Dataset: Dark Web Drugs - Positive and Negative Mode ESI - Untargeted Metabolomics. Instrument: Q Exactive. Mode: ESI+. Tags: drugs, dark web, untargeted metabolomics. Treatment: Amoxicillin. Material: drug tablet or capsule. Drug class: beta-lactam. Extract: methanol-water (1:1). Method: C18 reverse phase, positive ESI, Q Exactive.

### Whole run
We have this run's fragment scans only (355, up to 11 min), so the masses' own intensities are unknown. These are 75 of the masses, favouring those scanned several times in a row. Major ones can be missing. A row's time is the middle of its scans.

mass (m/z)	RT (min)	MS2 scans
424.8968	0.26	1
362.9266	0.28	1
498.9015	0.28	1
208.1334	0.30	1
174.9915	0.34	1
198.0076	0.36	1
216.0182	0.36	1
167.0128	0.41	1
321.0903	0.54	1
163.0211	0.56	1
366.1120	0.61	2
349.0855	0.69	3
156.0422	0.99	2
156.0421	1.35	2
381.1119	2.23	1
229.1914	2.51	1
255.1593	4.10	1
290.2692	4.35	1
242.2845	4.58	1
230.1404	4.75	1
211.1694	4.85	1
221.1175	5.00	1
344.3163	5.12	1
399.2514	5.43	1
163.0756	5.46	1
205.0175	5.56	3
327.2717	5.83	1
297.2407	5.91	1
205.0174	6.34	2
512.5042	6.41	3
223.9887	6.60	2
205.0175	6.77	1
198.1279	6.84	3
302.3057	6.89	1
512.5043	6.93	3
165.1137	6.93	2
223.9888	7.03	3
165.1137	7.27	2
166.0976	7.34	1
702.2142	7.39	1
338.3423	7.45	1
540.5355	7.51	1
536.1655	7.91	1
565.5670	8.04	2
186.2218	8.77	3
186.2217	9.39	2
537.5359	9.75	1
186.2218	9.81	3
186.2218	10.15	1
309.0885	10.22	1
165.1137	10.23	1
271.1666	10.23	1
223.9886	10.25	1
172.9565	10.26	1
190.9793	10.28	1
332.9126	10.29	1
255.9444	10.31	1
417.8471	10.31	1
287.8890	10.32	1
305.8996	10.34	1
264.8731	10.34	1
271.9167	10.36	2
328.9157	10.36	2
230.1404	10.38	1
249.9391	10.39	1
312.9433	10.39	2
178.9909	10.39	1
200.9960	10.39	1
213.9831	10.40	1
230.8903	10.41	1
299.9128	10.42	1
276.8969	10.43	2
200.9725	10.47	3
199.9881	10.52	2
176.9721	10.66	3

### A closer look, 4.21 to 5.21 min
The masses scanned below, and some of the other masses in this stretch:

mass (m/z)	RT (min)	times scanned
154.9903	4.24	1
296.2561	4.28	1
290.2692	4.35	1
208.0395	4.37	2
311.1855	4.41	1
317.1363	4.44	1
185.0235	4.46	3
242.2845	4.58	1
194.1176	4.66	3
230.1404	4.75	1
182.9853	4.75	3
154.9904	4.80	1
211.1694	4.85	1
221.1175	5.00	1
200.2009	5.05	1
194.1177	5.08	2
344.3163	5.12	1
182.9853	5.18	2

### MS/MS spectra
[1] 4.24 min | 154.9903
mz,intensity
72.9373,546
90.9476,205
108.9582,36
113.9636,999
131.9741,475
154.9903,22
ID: Likely inorganic or metal-containing ion. Confidence 0.80.

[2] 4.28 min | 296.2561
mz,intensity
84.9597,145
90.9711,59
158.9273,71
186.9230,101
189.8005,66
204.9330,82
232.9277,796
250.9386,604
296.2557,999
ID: Likely inorganic or metal-containing ion. Confidence 0.80.

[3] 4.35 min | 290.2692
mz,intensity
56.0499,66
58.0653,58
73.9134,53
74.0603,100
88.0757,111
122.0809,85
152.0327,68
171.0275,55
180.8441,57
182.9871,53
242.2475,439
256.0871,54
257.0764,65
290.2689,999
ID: Tentatively N,N-bis(2-hydroxyethyl)dodecan-1-amine oxide, CCCCCCCCCCCC[N+]([O-])(CCO)CCO or a related isomer (C16H35NO3, [M+H]+). Confidence 0.63. Likely class: Organonitrogen compounds.
Peaks: m/z 56.0499 C3H6N+; m/z 58.0653 C3H8N+; m/z 74.0603 C3H8NO+; m/z 88.0757 C4H10NO+; m/z 122.0809 C4H12NO3+; m/z 242.2475 C15H32NO+ (loss of CH4O2); m/z 290.2689 precursor

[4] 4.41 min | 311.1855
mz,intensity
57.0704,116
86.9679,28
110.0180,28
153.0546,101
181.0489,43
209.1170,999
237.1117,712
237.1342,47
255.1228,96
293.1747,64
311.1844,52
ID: Ion C17H27O5+, likely [M+H]+ of C17H26O5; structure open. Confidence 0.83.
Peaks: m/z 57.0704 C4H9+; m/z 153.0546 C8H9O3+; m/z 181.0489 C9H9O4+; m/z 209.1170 C12H17O3+; m/z 237.1117 C13H17O4+ (loss of C4H10O); m/z 255.1228 C13H19O5+ (loss of C4H8); m/z 293.1747 C17H25O4+ (loss of H2O); m/z 311.1844 precursor

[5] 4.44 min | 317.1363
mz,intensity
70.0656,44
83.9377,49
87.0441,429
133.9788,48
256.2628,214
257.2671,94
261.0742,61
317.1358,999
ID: Mass differences fit C4H8 to 261.0742.

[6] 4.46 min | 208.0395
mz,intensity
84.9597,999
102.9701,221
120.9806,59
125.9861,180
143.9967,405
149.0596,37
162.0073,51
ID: Probably not a sample metabolite as such: calcium adduct ion, CaC7H10N3O2+. Confidence 0.80.

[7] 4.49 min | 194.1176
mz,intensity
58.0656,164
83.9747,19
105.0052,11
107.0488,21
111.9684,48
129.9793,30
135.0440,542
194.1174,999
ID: Tentatively (4-carboxyphenyl)methyl-trimethylazanium, C[N+](C)(C)Cc1ccc(C(=O)O)cc1 (C11H16NO2, [M]+). Confidence 0.58.
Peaks: m/z 58.0656 C3H8N+; m/z 135.0440 C8H7O2+ (loss of C3H9N); m/z 194.1174 precursor
Possible structures for C11H16NO2 [M]+ (probability): 58% (4-carboxyphenyl)methyl-trimethylazanium, C[N+](C)(C)Cc1ccc(C(=O)O)cc1; 6% (3-carboxyphenyl)methyl-trimethylazanium, C[N+](C)(C)Cc1cccc(C(=O)O)c1; 36% other

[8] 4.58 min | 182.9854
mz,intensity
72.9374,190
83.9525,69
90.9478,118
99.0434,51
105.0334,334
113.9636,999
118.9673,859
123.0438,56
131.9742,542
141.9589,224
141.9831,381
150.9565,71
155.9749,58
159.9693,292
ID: Likely inorganic or metal-containing ion. Confidence 0.80.

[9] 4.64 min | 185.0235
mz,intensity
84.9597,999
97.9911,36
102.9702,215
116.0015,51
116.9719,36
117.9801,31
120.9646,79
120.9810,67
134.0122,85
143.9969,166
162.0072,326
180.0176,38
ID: Probably not a sample metabolite as such: calcium adduct ion, CaC5H9N2O3+. Confidence 0.93.

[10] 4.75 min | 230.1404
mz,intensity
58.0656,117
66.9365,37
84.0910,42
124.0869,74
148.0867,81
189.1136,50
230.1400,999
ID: Tentative composition C12H16N5+. Confidence 0.56.
Peaks: m/z 58.0656 C3H8N+; m/z 124.0869 C6H10N3+; m/z 148.0867 C8H10N3+ (loss of C4H6N2); m/z 189.1136 C10H13N4+ (loss of C2H3N); m/z 230.1400 precursor

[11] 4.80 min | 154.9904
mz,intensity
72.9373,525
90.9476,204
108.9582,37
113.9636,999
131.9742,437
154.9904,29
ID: Likely inorganic or metal-containing ion. Confidence 0.80.

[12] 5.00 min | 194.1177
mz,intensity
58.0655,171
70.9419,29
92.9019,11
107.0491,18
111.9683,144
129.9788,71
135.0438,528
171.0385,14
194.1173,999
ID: Tentatively (4-carboxyphenyl)methyl-trimethylazanium, C[N+](C)(C)Cc1ccc(C(=O)O)cc1 (C11H16NO2, [M]+). Confidence 0.58.
Peaks: m/z 58.0655 C3H8N+; m/z 135.0438 C8H7O2+ (loss of C3H9N); m/z 194.1173 precursor
Possible structures for C11H16NO2 [M]+ (probability): 58% (4-carboxyphenyl)methyl-trimethylazanium, C[N+](C)(C)Cc1ccc(C(=O)O)cc1; 6% (3-carboxyphenyl)methyl-trimethylazanium, C[N+](C)(C)Cc1cccc(C(=O)O)c1; 36% other

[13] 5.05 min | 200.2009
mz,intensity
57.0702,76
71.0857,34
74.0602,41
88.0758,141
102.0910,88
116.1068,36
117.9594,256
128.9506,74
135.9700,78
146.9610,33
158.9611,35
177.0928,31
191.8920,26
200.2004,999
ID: The ion is C12H26NO+.

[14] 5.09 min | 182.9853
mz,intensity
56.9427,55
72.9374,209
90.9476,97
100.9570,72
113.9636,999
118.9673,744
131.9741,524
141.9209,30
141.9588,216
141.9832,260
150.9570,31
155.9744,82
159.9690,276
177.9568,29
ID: Likely inorganic or metal-containing ion. Confidence 0.80.

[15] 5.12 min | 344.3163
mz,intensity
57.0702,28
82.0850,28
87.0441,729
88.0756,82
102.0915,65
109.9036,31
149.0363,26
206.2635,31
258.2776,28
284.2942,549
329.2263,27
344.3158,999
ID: Ion C20H42NO3+, likely [M+H]+ of C20H41NO3; structure open. Confidence 0.90.
Peaks: m/z 87.0441 C4H7O2+; m/z 88.0756 C4H10NO+; m/z 102.0915 C5H12NO+; m/z 284.2942 C18H38NO+ (loss of C2H4O2); m/z 344.3158 precursor
Possible structures for C20H41NO3 [M+H]+ (probability): 19% CCCCCCCCCCCCCCN(CCO)CCOC(C)=O (in silico); 81% other

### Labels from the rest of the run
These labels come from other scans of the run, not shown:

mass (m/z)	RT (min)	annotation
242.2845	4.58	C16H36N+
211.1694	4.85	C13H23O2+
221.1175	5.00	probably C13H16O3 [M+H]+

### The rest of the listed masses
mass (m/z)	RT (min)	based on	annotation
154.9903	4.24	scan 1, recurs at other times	probably an inorganic or metal-containing ion (perhaps background, or a peak's tail)
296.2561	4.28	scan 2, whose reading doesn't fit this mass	unlabelled
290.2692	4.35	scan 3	tentatively N,N-bis(2-hydroxyethyl)dodecan-1-amine oxide or an isomer, C16H35NO3 [M+H]+, usually a lab contaminant
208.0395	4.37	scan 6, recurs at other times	probably a calcium adduct ion (perhaps background, or a peak's tail)
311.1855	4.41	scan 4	probably C17H26O5 [M+H]+
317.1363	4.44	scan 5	unlabelled
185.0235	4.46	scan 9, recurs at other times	probably a calcium adduct ion (perhaps background, or a peak's tail)
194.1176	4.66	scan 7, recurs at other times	tentatively (4-carboxyphenyl)methyl-trimethylazanium, C11H16NO2 [M]+, usually a lab contaminant (perhaps background, or a peak's tail)
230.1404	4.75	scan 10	tentatively C12H16N5+
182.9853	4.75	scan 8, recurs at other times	probably an inorganic or metal-containing ion (perhaps background, or a peak's tail)
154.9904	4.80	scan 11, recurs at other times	probably an inorganic or metal-containing ion (perhaps background, or a peak's tail)
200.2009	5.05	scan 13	probably C12H26NO+
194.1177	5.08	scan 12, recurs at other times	tentatively (4-carboxyphenyl)methyl-trimethylazanium, C11H16NO2 [M]+, usually a lab contaminant (perhaps background, or a peak's tail)
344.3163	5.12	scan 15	probably C20H41NO3 [M+H]+
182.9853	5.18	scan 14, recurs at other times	probably an inorganic or metal-containing ion (perhaps background, or a peak's tail)